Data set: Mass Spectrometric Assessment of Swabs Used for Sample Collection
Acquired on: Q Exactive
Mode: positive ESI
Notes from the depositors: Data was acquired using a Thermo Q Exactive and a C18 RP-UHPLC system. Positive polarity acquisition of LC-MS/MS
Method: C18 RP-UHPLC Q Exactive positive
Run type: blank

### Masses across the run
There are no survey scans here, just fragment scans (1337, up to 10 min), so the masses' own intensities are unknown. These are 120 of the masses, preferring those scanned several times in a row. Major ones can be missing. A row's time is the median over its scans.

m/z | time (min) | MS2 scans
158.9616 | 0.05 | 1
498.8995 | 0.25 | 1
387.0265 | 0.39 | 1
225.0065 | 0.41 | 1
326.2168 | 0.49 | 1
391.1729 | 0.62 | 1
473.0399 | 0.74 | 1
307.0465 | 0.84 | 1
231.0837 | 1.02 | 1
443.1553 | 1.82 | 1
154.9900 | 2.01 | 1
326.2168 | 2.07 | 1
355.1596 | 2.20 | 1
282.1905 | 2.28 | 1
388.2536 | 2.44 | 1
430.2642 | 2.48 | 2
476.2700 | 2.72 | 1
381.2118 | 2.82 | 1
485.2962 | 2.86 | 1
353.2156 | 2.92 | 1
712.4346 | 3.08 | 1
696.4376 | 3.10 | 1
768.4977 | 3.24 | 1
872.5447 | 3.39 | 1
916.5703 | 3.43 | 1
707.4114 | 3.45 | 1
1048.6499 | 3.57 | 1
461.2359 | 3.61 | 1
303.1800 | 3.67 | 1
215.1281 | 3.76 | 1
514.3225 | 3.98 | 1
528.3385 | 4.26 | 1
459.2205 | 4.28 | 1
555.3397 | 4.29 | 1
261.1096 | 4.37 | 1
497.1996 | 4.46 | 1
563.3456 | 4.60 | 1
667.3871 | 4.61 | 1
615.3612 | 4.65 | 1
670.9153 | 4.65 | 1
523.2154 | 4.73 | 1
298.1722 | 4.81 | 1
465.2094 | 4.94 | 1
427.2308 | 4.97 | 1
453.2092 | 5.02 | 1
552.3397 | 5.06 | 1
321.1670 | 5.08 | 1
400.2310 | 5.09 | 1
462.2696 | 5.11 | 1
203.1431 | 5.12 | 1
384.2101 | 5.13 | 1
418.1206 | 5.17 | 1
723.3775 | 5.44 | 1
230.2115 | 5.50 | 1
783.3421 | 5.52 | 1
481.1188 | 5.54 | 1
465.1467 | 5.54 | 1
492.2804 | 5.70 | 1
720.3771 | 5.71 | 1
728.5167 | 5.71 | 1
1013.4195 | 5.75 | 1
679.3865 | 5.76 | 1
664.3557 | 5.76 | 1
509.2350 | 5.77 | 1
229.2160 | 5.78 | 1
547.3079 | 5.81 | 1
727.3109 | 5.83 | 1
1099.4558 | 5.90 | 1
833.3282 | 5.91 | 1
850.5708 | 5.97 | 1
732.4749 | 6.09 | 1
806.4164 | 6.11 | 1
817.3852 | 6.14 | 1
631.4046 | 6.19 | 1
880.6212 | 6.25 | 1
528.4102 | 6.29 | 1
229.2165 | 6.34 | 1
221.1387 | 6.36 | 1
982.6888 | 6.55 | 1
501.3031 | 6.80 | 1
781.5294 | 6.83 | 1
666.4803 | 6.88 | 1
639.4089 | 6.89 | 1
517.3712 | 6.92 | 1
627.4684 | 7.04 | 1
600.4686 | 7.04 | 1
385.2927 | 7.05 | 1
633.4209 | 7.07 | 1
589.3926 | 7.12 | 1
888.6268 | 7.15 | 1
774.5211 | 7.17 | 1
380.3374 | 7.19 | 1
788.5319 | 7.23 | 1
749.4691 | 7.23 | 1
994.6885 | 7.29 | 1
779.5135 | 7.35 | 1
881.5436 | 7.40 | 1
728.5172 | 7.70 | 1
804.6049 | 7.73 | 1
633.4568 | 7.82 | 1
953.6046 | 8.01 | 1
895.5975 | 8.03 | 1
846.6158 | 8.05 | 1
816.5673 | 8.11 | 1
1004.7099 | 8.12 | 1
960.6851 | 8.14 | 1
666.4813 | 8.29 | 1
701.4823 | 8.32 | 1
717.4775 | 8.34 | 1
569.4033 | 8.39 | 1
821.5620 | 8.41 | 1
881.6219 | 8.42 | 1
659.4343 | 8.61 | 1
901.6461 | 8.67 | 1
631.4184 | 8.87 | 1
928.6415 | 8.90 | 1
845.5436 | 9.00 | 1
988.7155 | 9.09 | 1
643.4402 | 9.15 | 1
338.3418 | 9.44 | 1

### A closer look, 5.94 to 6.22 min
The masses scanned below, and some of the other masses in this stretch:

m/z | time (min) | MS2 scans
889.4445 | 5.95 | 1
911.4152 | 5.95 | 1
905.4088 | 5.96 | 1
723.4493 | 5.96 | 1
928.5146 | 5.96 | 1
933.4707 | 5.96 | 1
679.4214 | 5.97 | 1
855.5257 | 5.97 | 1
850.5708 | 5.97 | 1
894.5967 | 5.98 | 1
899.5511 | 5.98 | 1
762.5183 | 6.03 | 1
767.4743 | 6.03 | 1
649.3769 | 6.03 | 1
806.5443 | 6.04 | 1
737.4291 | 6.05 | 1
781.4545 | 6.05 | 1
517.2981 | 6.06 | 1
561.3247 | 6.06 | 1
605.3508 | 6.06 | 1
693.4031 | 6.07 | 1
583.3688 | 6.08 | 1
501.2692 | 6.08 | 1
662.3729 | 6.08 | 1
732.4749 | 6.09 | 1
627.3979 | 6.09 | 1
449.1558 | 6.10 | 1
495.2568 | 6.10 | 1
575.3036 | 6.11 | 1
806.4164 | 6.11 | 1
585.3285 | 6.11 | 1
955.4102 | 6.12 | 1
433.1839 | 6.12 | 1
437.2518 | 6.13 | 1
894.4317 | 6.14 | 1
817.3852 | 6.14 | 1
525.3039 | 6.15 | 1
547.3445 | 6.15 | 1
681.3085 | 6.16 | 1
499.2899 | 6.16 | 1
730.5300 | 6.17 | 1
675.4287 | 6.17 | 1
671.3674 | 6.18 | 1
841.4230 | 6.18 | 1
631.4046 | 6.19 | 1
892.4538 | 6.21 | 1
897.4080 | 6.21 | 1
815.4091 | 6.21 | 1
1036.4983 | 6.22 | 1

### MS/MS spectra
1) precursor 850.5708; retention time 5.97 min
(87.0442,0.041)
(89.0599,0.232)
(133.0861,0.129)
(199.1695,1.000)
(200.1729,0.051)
[M+NH4]+ of C40H80O17; best candidate, uncertain: CCCCCCCCCC(=O)OCCOCCOCCOCCOCCOCCOCCOCCOCCOCCOCCOCCOCCOCCOCCO. Confidence 0.68. Class: Fatty Acyls.
Fragment ions: m/z 199.1695 C12H23O2+ | m/z 89.0599 C4H9O2+ | m/z 87.0442 C4H7O2+
Chance of each structure for C40H80O17 [M+NH4]+: 0.68 CCCCCCCCCC(=O)OCCOCCOCCOCCOCCOCCOCCOCCOCCOCCOCCOCCOCCOCCOCCO | 0.32 none of these

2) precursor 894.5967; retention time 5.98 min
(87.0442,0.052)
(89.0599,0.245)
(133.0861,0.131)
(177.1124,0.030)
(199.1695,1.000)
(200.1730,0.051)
[M+NH4]+ of C42H84O18; best candidate, uncertain: CCCCCCCCCC(=O)OCCOCCOCCOCCOCCOCCOCCOCCOCCOCCOCCOCCOCCOCCOCCOCCO. Confidence 0.55.
Fragment ions: m/z 199.1695 C12H23O2+ | m/z 89.0599 C4H9O2+ | m/z 87.0442 C4H7O2+
Chance of each structure for C42H84O18 [M+NH4]+: 0.55 CCCCCCCCCC(=O)OCCOCCOCCOCCOCCOCCOCCOCCOCCOCCOCCOCCOCCOCCOCCOCCO | 0.45 none of these

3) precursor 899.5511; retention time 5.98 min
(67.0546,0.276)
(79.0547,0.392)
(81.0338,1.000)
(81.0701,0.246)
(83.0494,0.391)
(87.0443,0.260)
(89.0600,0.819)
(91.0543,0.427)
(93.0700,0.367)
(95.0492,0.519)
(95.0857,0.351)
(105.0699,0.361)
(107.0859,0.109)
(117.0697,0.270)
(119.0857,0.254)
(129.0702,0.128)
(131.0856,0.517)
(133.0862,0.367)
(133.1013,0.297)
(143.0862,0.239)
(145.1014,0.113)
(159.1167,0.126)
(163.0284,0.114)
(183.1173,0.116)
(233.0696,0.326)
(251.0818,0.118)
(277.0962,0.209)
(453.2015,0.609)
Appears at about the same time as scan 2, and the two masses fit one molecule, C42H84O18, as [M+NH4]+ there and [M+Na]+ here. So this ion is probably C42H84NaO18+.
Fragment ions: m/z 183.1173 C14H15+ | m/z 159.1167 C12H15+ | m/z 145.1014 C11H13+ | m/z 143.0862 C11H11+ | m/z 131.0856 C10H11+ | m/z 129.0702 C10H9+ | m/z 119.0857 C9H11+ | m/z 117.0697 C9H9+ | m/z 107.0859 C8H11+ | m/z 105.0699 C8H9+ | m/z 95.0857 C7H11+ | m/z 95.0492 C6H7O+ | m/z 93.0700 C7H9+ | m/z 91.0543 C7H7+ | m/z 89.0600 C4H9O2+ | m/z 87.0443 C4H7O2+ | m/z 83.0494 C5H7O+ | m/z 81.0701 C6H9+ | m/z 81.0338 C5H5O+ | m/z 79.0547 C6H7+ | m/z 67.0546 C5H7+

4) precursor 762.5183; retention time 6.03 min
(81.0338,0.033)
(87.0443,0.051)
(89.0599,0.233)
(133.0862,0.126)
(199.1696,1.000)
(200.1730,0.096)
Likely CCCCCCCCCC(=O)OCCOCCOCCOCCOCCOCCOCCOCCOCCOCCOCCOCCOCCO (C36H72O15, [M+NH4]+). Confidence 0.71. Class: Fatty Acyls.
Fragment ions: m/z 199.1696 C12H23O2+ (piece *CCOC(=O)CCCCCCCCC) | m/z 89.0599 C4H9O2+ (piece *CCOCCO) | m/z 87.0443 C4H7O2+
Chance of each structure for C36H72O15 [M+NH4]+: 0.71 CCCCCCCCCC(=O)OCCOCCOCCOCCOCCOCCOCCOCCOCCOCCOCCOCCOCCO | 0.29 none of these

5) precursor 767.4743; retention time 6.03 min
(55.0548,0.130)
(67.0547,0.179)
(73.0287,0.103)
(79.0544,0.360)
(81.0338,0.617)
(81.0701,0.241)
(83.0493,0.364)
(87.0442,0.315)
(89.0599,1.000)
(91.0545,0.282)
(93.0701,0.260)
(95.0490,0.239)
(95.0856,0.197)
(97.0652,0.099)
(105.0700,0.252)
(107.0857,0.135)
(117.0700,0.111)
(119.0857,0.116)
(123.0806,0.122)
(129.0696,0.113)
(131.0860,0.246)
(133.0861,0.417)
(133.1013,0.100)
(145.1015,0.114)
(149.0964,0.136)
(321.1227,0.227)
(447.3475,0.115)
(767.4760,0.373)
Appears at about the same time as scan 4, and together they fit one molecule, C36H72O15, as [M+NH4]+ there and [M+Na]+ here. So this ion is probably C36H72NaO15+.
Fragment ions: m/z 767.4760 C36H72NaO15+ (precursor) | m/z 149.0964 C10H13O+ | m/z 145.1015 C11H13+ | m/z 131.0860 C10H11+ | m/z 129.0696 C10H9+ | m/z 123.0806 C8H11O+ | m/z 119.0857 C9H11+ | m/z 117.0700 C9H9+ | m/z 107.0857 C8H11+ | m/z 105.0700 C8H9+ | m/z 97.0652 C6H9O+ | m/z 95.0856 C7H11+ | m/z 95.0490 C6H7O+ | m/z 93.0701 C7H9+ | m/z 91.0545 C7H7+ | m/z 89.0599 C4H9O2+ | m/z 87.0442 C4H7O2+ | m/z 83.0493 C5H7O+ | m/z 81.0701 C6H9+ | m/z 81.0338 C5H5O+ | m/z 79.0544 C6H7+ | m/z 73.0287 C3H5O2+ | m/z 67.0547 C5H7+ | m/z 55.0548 C4H7+

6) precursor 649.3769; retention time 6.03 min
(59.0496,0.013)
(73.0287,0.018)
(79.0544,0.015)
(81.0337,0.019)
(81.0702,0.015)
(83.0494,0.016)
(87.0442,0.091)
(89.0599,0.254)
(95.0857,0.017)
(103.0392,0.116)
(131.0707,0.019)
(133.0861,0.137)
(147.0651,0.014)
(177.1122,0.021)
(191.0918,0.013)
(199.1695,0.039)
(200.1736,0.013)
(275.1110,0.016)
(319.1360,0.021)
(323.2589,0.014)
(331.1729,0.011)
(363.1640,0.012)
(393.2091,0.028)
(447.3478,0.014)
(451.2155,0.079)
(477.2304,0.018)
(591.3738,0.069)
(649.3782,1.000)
Ion formula probably C30H58NaO13+. Confidence 0.56.
Fragment ions: m/z 649.3782 C30H58NaO13+ (precursor) | m/z 477.2304 C20H38NaO11+ | m/z 451.2155 C18H36NaO11+ | m/z 447.3478 C28H47O4+ | m/z 393.2091 C16H34NaO9+ | m/z 331.1729 C14H28NaO7+ | m/z 323.2589 C20H35O3+ | m/z 319.1360 C12H24NaO8+ | m/z 275.1110 C10H20NaO7+ | m/z 199.1695 C12H23O2+ | m/z 191.0918 C8H15O5+ | m/z 147.0651 C6H11O4+ | m/z 131.0707 C6H11O3+ | m/z 103.0392 C4H7O3+ | m/z 95.0857 C7H11+ | m/z 89.0599 C4H9O2+ | m/z 87.0442 C4H7O2+ | m/z 83.0494 C5H7O+ | m/z 81.0702 C6H9+ | m/z 81.0337 C5H5O+ | m/z 79.0544 C6H7+ | m/z 73.0287 C3H5O2+ | m/z 59.0496 C3H7O+

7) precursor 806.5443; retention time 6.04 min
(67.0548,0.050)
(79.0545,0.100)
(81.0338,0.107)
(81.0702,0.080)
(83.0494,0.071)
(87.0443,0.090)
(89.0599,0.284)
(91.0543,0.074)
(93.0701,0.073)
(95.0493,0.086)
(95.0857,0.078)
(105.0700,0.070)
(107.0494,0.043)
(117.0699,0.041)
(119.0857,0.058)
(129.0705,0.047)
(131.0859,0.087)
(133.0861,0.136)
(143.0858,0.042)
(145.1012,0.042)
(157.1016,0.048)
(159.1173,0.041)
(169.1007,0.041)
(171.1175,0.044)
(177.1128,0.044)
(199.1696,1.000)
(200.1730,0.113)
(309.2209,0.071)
Ion C38H80NO16+, likely [M+NH4]+ of C38H76O16; structure open. Confidence 0.84.
Fragment ions: m/z 309.2209 C22H29O+ | m/z 199.1696 C12H23O2+ | m/z 171.1175 C13H15+ | m/z 169.1007 C13H13+ | m/z 159.1173 C12H15+ | m/z 157.1016 C12H13+ | m/z 145.1012 C11H13+ | m/z 143.0858 C11H11+ | m/z 131.0859 C10H11+ | m/z 129.0705 C10H9+ | m/z 119.0857 C9H11+ | m/z 117.0699 C9H9+ | m/z 107.0494 C7H7O+ | m/z 105.0700 C8H9+ | m/z 95.0857 C7H11+ | m/z 95.0493 C6H7O+ | m/z 93.0701 C7H9+ | m/z 91.0543 C7H7+ | m/z 89.0599 C4H9O2+ | m/z 87.0443 C4H7O2+ | m/z 83.0494 C5H7O+ | m/z 81.0702 C6H9+ | m/z 81.0338 C5H5O+ | m/z 79.0545 C6H7+ | m/z 67.0548 C5H7+
Chance of each structure for C38H76O16 [M+NH4]+: 0.46 CCCCCCCCCC(=O)OCCOCCOCCOCCOCCOCCOCCOCCOCCOCCOCCOCCOCCOCCO | 0.54 none of these

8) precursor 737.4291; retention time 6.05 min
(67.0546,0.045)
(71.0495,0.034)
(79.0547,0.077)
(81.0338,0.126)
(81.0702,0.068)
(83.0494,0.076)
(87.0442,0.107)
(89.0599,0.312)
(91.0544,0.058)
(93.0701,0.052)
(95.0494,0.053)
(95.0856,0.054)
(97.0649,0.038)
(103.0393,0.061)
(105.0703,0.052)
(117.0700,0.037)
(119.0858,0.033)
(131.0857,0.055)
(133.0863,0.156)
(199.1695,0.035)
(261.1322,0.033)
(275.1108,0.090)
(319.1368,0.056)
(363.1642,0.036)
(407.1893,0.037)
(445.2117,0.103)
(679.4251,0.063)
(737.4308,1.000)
[M+Na]+ of C34H66O15; best candidate, uncertain: CCCCCCCCCC(=O)OCCOCCOCCOCCOCCOCCOCCOCCOCCOCCOCCOCC(=O)O. Confidence 0.56.
Fragment ions: m/z 737.4308 C34H66NaO15+ (precursor) | m/z 407.1893 C16H32NaO10+ | m/z 319.1368 C12H24NaO8+ | m/z 275.1108 C10H20NaO7+ | m/z 261.1322 C10H22NaO6+ | m/z 199.1695 C12H23O2+ | m/z 131.0857 C10H11+ | m/z 119.0858 C9H11+ | m/z 117.0700 C9H9+ | m/z 105.0703 C8H9+ | m/z 103.0393 C4H7O3+ | m/z 97.0649 C6H9O+ | m/z 95.0856 C7H11+ | m/z 95.0494 C6H7O+ | m/z 93.0701 C7H9+ | m/z 91.0544 C7H7+ | m/z 89.0599 C4H9O2+ | m/z 87.0442 C4H7O2+ | m/z 83.0494 C5H7O+ | m/z 81.0702 C6H9+ | m/z 81.0338 C5H5O+ | m/z 79.0547 C6H7+ | m/z 71.0495 C4H7O+ | m/z 67.0546 C5H7+
Chance of each structure for C34H66O15 [M+Na]+: 0.56 CCCCCCCCCC(=O)OCCOCCOCCOCCOCCOCCOCCOCCOCCOCCOCCOCC(=O)O | 0.44 none of these

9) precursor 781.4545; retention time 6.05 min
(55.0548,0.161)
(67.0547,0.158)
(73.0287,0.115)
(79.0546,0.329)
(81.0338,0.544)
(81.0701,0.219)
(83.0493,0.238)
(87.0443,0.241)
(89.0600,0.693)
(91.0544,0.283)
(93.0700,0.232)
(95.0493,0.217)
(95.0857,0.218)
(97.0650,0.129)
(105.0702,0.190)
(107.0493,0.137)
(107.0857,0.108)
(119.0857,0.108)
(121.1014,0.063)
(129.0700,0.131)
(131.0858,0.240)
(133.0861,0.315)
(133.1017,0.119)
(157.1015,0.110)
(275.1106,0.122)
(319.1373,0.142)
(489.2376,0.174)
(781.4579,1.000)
Ion C36H70NaO16+, likely [M+Na]+ of C36H70O16; structure open. Confidence 0.89. Class: Carboxylic acids and derivatives. This ion alone may not settle the call.
Fragment ions: m/z 781.4579 C36H70NaO16+ (precursor) | m/z 319.1373 C12H24NaO8+ | m/z 275.1106 C10H20NaO7+ | m/z 157.1015 C12H13+ | m/z 131.0858 C10H11+ | m/z 129.0700 C10H9+ | m/z 121.1014 C9H13+ | m/z 119.0857 C9H11+ | m/z 107.0857 C8H11+ | m/z 107.0493 C7H7O+ | m/z 105.0702 C8H9+ | m/z 97.0650 C6H9O+ | m/z 95.0857 C7H11+ | m/z 95.0493 C6H7O+ | m/z 93.0700 C7H9+ | m/z 91.0544 C7H7+ | m/z 89.0600 C4H9O2+ | m/z 87.0443 C4H7O2+ | m/z 83.0493 C5H7O+ | m/z 81.0701 C6H9+ | m/z 81.0338 C5H5O+ | m/z 79.0546 C6H7+ | m/z 73.0287 C3H5O2+ | m/z 67.0547 C5H7+ | m/z 55.0548 C4H7+

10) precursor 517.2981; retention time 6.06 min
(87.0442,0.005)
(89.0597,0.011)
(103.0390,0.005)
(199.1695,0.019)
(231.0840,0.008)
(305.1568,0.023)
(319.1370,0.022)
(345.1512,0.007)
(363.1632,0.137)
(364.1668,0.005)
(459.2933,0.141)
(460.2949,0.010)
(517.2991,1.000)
Ion C24H46NaO10+, likely [M+Na]+ of C24H46O10; structure open. Confidence 0.99. Class: Carboxylic acids and derivatives.
Fragment ions: m/z 517.2991 C24H46NaO10+ (precursor) | m/z 459.2933 C22H44NaO8+ (loss of C2H2O2) | m/z 363.1632 C14H28NaO9+ | m/z 345.1512 C14H26NaO8+ | m/z 319.1370 C12H24NaO8+ | m/z 305.1568 C12H26NaO7+ | m/z 231.0840 C8H16NaO6+ | m/z 199.1695 C12H23O2+ | m/z 89.0597 C4H9O2+
Chance of each structure for C24H46O10 [M+Na]+: 0.45 CCCCCCCCCC(=O)OCCOCCOCCOCCOCCOCCOCC(=O)O | 0.55 none of these

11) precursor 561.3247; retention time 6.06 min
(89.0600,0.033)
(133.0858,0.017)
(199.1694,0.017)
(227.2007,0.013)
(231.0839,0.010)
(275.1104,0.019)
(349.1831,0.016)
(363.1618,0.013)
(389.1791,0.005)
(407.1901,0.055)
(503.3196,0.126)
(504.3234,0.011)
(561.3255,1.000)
Likely CCCCCCCCCC(=O)OCCOCCOCCOCCOCCOCCOCCOCC(=O)O (C26H50O11, [M+Na]+). Confidence 0.74.
Fragment ions: m/z 561.3255 C26H50NaO11+ (precursor) | m/z 503.3196 C24H48NaO9+ (loss of C2H2O2) | m/z 389.1791 C16H30NaO9+ | m/z 363.1618 C14H28NaO9+ | m/z 349.1831 C14H30NaO8+ | m/z 275.1104 C10H20NaO7+ | m/z 231.0839 C8H16NaO6+ | m/z 227.2007 C14H27O2+ | m/z 199.1694 C12H23O2+ (piece *CCOC(=O)CCCCCCCCC) | m/z 89.0600 C4H9O2+
Chance of each structure for C26H50O11 [M+Na]+: 0.74 CCCCCCCCCC(=O)OCCOCCOCCOCCOCCOCCOCCOCC(=O)O | 0.26 none of these

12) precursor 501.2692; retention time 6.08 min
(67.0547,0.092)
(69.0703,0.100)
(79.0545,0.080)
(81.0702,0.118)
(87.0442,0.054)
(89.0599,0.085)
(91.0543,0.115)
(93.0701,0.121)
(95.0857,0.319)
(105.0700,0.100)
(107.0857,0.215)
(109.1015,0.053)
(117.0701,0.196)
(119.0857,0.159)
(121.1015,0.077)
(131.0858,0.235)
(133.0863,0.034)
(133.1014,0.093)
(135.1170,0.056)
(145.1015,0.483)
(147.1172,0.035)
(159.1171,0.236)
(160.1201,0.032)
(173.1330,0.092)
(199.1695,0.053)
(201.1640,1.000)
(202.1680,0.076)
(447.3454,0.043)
Ion C25H41O10+, likely [M+H]+ of C25H40O10; structure open. Confidence 0.80.
Fragment ions: m/z 201.1640 C15H21+ | m/z 199.1695 C12H23O2+ | m/z 173.1330 C13H17+ | m/z 159.1171 C12H15+ | m/z 145.1015 C11H13+ | m/z 135.1170 C10H15+ | m/z 131.0858 C10H11+ | m/z 121.1015 C9H13+ | m/z 119.0857 C9H11+ | m/z 117.0701 C9H9+ | m/z 109.1015 C8H13+ | m/z 107.0857 C8H11+ | m/z 105.0700 C8H9+ | m/z 95.0857 C7H11+ | m/z 93.0701 C7H9+ | m/z 91.0543 C7H7+ | m/z 89.0599 C4H9O2+ | m/z 87.0442 C4H7O2+ | m/z 81.0702 C6H9+ | m/z 79.0545 C6H7+ | m/z 69.0703 C5H9+ | m/z 67.0547 C5H7+

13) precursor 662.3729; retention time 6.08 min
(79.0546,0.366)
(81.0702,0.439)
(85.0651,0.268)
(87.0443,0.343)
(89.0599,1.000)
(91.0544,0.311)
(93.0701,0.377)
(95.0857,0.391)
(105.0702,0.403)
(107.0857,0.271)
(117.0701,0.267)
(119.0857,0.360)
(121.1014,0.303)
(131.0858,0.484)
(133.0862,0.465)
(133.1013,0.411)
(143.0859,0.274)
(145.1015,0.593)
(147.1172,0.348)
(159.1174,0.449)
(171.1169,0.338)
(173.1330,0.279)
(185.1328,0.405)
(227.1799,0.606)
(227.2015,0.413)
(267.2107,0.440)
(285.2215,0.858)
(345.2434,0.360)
Ion C32H56NO13+, likely [M+NH4]+ of C32H52O13; structure open. Confidence 0.91.
Fragment ions: m/z 345.2434 C22H33O3+ | m/z 285.2215 C20H29O+ | m/z 267.2107 C20H27+ | m/z 227.2015 C14H27O2+ | m/z 227.1799 C17H23+ | m/z 185.1328 C14H17+ | m/z 173.1330 C13H17+ | m/z 171.1169 C13H15+ | m/z 159.1174 C12H15+ | m/z 147.1172 C11H15+ | m/z 145.1015 C11H13+ | m/z 143.0859 C11H11+ | m/z 131.0858 C10H11+ | m/z 121.1014 C9H13+ | m/z 119.0857 C9H11+ | m/z 117.0701 C9H9+ | m/z 107.0857 C8H11+ | m/z 105.0702 C8H9+ | m/z 95.0857 C7H11+ | m/z 93.0701 C7H9+ | m/z 91.0544 C7H7+ | m/z 89.0599 C4H9O2+ | m/z 87.0443 C4H7O2+ | m/z 85.0651 C5H9O+ | m/z 81.0702 C6H9+ | m/z 79.0546 C6H7+

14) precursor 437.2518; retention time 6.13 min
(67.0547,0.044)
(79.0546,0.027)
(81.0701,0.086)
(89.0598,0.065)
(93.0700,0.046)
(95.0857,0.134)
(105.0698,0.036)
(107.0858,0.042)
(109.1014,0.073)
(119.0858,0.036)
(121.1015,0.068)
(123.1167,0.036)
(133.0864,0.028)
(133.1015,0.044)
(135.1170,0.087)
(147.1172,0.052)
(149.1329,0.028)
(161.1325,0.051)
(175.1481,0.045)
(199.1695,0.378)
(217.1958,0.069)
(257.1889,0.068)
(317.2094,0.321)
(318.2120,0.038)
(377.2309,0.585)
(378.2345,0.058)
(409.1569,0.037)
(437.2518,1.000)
Ion C22H38NaO7+, likely [M+Na]+ of C22H38O7; structure open. Confidence 0.96.
Fragment ions: m/z 437.2518 C22H38NaO7+ (precursor) | m/z 377.2309 C20H34NaO5+ (loss of C2H4O2) | m/z 317.2094 C18H30NaO3+ | m/z 257.1889 C16H26NaO+ | m/z 217.1958 C16H25+ | m/z 199.1695 C12H23O2+ | m/z 175.1481 C13H19+ | m/z 161.1325 C12H17+ | m/z 149.1329 C11H17+ | m/z 147.1172 C11H15+ | m/z 135.1170 C10H15+ | m/z 123.1167 C9H15+ | m/z 121.1015 C9H13+ | m/z 119.0858 C9H11+ | m/z 109.1014 C8H13+ | m/z 107.0858 C8H11+ | m/z 105.0698 C8H9+ | m/z 95.0857 C7H11+ | m/z 93.0700 C7H9+ | m/z 89.0598 C4H9O2+ | m/z 81.0701 C6H9+ | m/z 79.0546 C6H7+ | m/z 67.0547 C5H7+

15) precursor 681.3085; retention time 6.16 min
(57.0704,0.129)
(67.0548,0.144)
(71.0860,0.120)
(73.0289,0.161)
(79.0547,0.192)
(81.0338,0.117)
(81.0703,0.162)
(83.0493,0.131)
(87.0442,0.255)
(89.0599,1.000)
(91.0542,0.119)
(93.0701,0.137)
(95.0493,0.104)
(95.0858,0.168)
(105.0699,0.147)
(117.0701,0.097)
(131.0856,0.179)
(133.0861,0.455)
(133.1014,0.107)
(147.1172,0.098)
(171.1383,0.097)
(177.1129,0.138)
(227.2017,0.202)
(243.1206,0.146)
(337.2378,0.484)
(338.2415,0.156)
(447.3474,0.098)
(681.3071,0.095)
Small ions: 171.1383 C10H19O2+, 147.1172 C11H15+, 131.0856 C10H11+, 117.0701 C9H9+, 105.0699 C8H9+, 95.0858 C7H11+, 95.0493 C6H7O+, 93.0701 C7H9+, 91.0542 C7H7+, 89.0599 C4H9O2+, 87.0442 C4H7O2+, 83.0493 C5H7O+, 81.0703 C6H9+, 81.0338 C5H5O+, 79.0547 C6H7+, 73.0289 C3H5O2+, 71.0860 C5H11+, 67.0548 C5H7+, 57.0704 C4H9+. Often a marker: 89.0599 (polyethylene glycol unit); isomers are possible. Formula candidates: C29H49N2O16+, score 0.20; C32H50NaO14+, score 0.11. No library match.

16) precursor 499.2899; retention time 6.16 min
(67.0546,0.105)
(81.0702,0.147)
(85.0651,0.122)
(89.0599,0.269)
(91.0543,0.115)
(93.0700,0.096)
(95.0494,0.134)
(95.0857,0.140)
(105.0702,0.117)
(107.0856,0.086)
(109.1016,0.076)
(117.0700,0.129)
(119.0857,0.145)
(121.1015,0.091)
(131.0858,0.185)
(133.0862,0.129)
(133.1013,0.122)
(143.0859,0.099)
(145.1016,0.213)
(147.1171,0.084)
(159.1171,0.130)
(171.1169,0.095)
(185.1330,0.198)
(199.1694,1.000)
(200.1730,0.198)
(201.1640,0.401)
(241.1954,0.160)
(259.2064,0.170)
Formula candidates: C26H43O9+, score 0.76. If C26H43O9+: assigned product ions: 259.2064 C18H27O+, 241.1954 C18H25+, 201.1640 C15H21+, 199.1694 C12H23O2+, 185.1330 C14H17+, 171.1169 C13H15+, 159.1171 C12H15+, 147.1171 C11H15+, 145.1016 C11H13+, 143.0859 C11H11+, 131.0858 C10H11+, 121.1015 C9H13+, 119.0857 C9H11+, 117.0700 C9H9+, 109.1016 C8H13+, 107.0856 C8H11+, 105.0702 C8H9+, 95.0857 C7H11+, 95.0494 C6H7O+, 93.0700 C7H9+, 91.0543 C7H7+, 89.0599 C4H9O2+, 85.0651 C5H9O+, 81.0702 C6H9+, 67.0546 C5H7+. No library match.

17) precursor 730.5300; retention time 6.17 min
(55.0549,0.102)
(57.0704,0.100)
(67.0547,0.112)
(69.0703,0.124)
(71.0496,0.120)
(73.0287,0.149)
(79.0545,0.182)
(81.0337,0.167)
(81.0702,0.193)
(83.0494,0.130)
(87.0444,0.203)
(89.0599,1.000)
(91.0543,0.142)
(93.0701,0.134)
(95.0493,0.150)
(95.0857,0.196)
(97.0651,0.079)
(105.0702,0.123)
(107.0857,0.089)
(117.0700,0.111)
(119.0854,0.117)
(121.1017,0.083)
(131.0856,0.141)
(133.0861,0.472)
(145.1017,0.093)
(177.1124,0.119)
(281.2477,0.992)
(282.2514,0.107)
Small ions: 145.1017 C11H13+, 131.0856 C10H11+, 121.1017 C9H13+, 119.0854 C9H11+, 117.0700 C9H9+, 107.0857 C8H11+, 105.0702 C8H9+, 97.0651 C6H9O+, 95.0857 C7H11+, 95.0493 C6H7O+, 93.0701 C7H9+, 91.0543 C7H7+, 89.0599 C4H9O2+, 87.0444 C4H7O2+, 83.0494 C5H7O+, 81.0702 C6H9+, 81.0337 C5H5O+, 79.0545 C6H7+, 73.0287 C3H5O2+, 71.0496 C4H7O+, 69.0703 C5H9+, 67.0547 C5H7+, 57.0704 C4H9+, 55.0549 C4H7+. Often a marker: 89.0599 (polyethylene glycol unit); isomers are possible. Formula candidates: C40H76NO8S+, score 0.25. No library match.

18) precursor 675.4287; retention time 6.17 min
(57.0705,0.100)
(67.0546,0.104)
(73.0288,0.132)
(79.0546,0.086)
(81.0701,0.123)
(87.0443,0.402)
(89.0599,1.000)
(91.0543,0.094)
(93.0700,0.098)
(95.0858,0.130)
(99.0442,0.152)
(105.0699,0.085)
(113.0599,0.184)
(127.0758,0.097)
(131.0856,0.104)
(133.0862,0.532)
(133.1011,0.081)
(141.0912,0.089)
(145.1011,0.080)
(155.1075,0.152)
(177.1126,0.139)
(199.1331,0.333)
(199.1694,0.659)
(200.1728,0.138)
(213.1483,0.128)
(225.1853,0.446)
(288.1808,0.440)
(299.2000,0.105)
Ion formula probably C30H63N2O14+. This ion alone may not settle the call. Confidence 0.51.
Fragment ions: m/z 299.2000 C20H27O2+ | m/z 288.1808 C14H26NO5+ | m/z 225.1853 C14H25O2+ | m/z 213.1483 C12H21O3+ | m/z 199.1694 C12H23O2+ | m/z 199.1331 C11H19O3+ | m/z 155.1075 C9H15O2+ | m/z 145.1011 C11H13+ | m/z 141.0912 C8H13O2+ | m/z 131.0856 C10H11+ | m/z 127.0758 C7H11O2+ | m/z 113.0599 C6H9O2+ | m/z 105.0699 C8H9+ | m/z 99.0442 C5H7O2+ | m/z 95.0858 C7H11+ | m/z 93.0700 C7H9+ | m/z 91.0543 C7H7+ | m/z 89.0599 C4H9O2+ | m/z 87.0443 C4H7O2+ | m/z 81.0701 C6H9+ | m/z 79.0546 C6H7+ | m/z 73.0288 C3H5O2+ | m/z 67.0546 C5H7+ | m/z 57.0705 C4H9+

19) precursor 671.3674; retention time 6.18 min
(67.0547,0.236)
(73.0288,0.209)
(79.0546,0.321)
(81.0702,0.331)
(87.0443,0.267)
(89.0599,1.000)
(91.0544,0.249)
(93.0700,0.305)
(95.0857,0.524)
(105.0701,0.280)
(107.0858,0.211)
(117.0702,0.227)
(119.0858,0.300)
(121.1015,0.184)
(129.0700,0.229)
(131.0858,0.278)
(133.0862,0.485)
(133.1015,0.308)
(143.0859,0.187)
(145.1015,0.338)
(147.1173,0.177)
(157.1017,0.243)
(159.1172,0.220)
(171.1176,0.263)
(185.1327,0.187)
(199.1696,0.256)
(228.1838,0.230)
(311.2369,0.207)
Small ions: 171.1176 C13H15+, 159.1172 C12H15+, 157.1017 C12H13+, 147.1173 C11H15+, 145.1015 C11H13+, 143.0859 C11H11+, 131.0858 C10H11+, 129.0700 C10H9+, 121.1015 C9H13+, 119.0858 C9H11+, 117.0702 C9H9+, 107.0858 C8H11+, 105.0701 C8H9+, 95.0857 C7H11+, 93.0700 C7H9+, 91.0544 C7H7+, 89.0599 C4H9O2+, 87.0443 C4H7O2+, 81.0702 C6H9+, 79.0546 C6H7+, 73.0288 C3H5O2+, 67.0547 C5H7+. Often a marker: 91.0544 (benzyl or tropylium), 89.0599 (polyethylene glycol unit); isomers are possible. Formula: undetermined. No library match.

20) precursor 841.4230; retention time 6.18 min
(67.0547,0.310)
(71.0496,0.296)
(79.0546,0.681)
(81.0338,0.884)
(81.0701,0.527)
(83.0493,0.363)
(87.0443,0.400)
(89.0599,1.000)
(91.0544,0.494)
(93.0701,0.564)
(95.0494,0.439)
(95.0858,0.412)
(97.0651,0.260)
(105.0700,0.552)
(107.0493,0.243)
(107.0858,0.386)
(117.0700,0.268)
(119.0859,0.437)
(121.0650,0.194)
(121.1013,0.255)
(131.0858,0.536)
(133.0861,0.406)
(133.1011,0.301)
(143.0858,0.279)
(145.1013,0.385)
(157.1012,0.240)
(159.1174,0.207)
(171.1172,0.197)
Small ions: 171.1172 C13H15+, 159.1174 C12H15+, 157.1012 C12H13+, 145.1013 C11H13+, 143.0858 C11H11+, 131.0858 C10H11+, 121.1013 C9H13+, 121.0650 C8H9O+, 119.0859 C9H11+, 117.0700 C9H9+, 107.0858 C8H11+, 107.0493 C7H7O+, 105.0700 C8H9+, 97.0651 C6H9O+, 95.0858 C7H11+, 95.0494 C6H7O+, 93.0701 C7H9+, 91.0544 C7H7+, 89.0599 C4H9O2+, 87.0443 C4H7O2+, 83.0493 C5H7O+, 81.0701 C6H9+, 81.0338 C5H5O+, 79.0546 C6H7+, 71.0496 C4H7O+, 67.0547 C5H7+. Often a marker: 91.0544 (benzyl or tropylium), 89.0599 (polyethylene glycol unit); isomers are possible. Formula: undetermined. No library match.

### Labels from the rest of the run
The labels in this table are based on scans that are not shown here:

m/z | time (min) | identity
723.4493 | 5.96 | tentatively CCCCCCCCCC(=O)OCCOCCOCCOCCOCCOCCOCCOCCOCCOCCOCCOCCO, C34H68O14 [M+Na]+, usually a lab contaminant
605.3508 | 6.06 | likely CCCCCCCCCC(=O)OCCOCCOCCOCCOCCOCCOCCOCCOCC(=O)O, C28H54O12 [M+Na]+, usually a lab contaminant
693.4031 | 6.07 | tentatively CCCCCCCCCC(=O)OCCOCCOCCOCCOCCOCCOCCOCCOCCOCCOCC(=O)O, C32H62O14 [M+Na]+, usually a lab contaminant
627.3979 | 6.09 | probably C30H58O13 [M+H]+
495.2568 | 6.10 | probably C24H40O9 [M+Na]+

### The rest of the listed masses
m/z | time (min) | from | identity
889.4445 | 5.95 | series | likely a PEG-type polymer or detergent, in a series 44.026 Da apart in neutral mass
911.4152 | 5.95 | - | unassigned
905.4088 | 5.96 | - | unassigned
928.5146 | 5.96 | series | likely a PEG-type polymer or detergent, in a series 44.026 Da apart in neutral mass
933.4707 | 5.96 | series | likely a PEG-type polymer or detergent, in a series 44.026 Da apart in neutral mass
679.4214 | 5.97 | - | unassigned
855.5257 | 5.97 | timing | probably [M+Na]+ of the molecule that gives 850.5708 (C40H80O17), usually a lab contaminant
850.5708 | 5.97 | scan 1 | tentatively CCCCCCCCCC(=O)OCCOCCOCCOCCOCCOCCOCCOCCOCCOCCOCCOCCOCCOCCOCCO, C40H80O17 [M+NH4]+, usually a lab contaminant
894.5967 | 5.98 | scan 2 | tentatively CCCCCCCCCC(=O)OCCOCCOCCOCCOCCOCCOCCOCCOCCOCCOCCOCCOCCOCCOCCOCCO, C42H84O18 [M+NH4]+, usually a lab contaminant
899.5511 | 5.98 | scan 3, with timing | probably [M+Na]+ of the molecule that gives 894.5967 (C42H84O18), usually a lab contaminant
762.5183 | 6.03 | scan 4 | likely CCCCCCCCCC(=O)OCCOCCOCCOCCOCCOCCOCCOCCOCCOCCOCCOCCOCCO, C36H72O15 [M+NH4]+, usually a lab contaminant
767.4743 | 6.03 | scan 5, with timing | probably [M+Na]+ of the molecule that gives 762.5183 (C36H72O15), usually a lab contaminant
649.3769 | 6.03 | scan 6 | tentatively C30H58NaO13+, in a PEG-type series, so probably a contaminant
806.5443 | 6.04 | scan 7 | probably C38H76O16 [M+NH4]+
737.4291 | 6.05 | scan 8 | tentatively CCCCCCCCCC(=O)OCCOCCOCCOCCOCCOCCOCCOCCOCCOCCOCCOCC(=O)O, C34H66O15 [M+Na]+, usually a lab contaminant
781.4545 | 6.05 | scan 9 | probably C36H70O16 [M+Na]+, in a PEG-type series, so probably a contaminant
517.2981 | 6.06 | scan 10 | probably C24H46O10 [M+Na]+, in a PEG-type series, so probably a contaminant
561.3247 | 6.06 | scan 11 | likely CCCCCCCCCC(=O)OCCOCCOCCOCCOCCOCCOCCOCC(=O)O, C26H50O11 [M+Na]+, usually a lab contaminant
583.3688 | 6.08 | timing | probably [M+H]+ of the molecule that gives 605.3508 (C28H54O12), usually a lab contaminant
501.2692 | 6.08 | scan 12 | probably C25H40O10 [M+H]+
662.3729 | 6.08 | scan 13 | probably C32H52O13 [M+NH4]+
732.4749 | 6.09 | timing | probably [M+NH4]+ of the molecule that gives 737.4291 (C34H66O15), usually a lab contaminant
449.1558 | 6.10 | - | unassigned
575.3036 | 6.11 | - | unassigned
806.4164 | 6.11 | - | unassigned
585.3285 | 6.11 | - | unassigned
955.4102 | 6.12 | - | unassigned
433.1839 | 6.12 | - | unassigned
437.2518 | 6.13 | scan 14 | probably C22H38O7 [M+Na]+
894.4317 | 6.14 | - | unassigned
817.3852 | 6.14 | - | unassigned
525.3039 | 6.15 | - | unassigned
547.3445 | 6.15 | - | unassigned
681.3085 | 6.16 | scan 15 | unassigned
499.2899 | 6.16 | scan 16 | unassigned
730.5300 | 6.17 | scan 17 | unassigned
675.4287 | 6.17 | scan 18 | tentatively C30H63N2O14+
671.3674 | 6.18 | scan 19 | unassigned
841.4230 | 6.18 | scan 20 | unassigned
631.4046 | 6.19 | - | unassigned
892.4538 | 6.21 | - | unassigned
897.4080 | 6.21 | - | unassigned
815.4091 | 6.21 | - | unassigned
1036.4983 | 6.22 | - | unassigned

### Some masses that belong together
- At 5.97 min, 2 masses probably come from one molecule, tentatively CCCCCCCCCC(=O)OCCOCCOCCOCCOCCOCCOCCOCCOCCOCCOCCOCCOCCOCCOCCO (C40H80O17), usually a lab contaminant: 850.5708 [M+NH4]+ and 855.5257 [M+Na]+.
- At 5.98 min, 2 masses probably come from one molecule, tentatively CCCCCCCCCC(=O)OCCOCCOCCOCCOCCOCCOCCOCCOCCOCCOCCOCCOCCOCCOCCOCCO (C42H84O18), usually a lab contaminant: 894.5967 [M+NH4]+ and 899.5511 [M+Na]+.
- At 6.03 min, 2 masses probably come from one molecule, likely CCCCCCCCCC(=O)OCCOCCOCCOCCOCCOCCOCCOCCOCCOCCOCCOCCOCCO (C36H72O15), usually a lab contaminant: 762.5183 [M+NH4]+ and 767.4743 [M+Na]+.
- At 6.05 min, 2 masses probably come from one molecule, tentatively CCCCCCCCCC(=O)OCCOCCOCCOCCOCCOCCOCCOCCOCCOCCOCCOCC(=O)O (C34H66O15), usually a lab contaminant: 737.4291 [M+Na]+ and 732.4749 [M+NH4]+.
- At 6.06 min, 2 masses probably come from one molecule, likely CCCCCCCCCC(=O)OCCOCCOCCOCCOCCOCCOCCOCCOCC(=O)O (C28H54O12), usually a lab contaminant: 605.3508 [M+Na]+ and 583.3688 [M+H]+.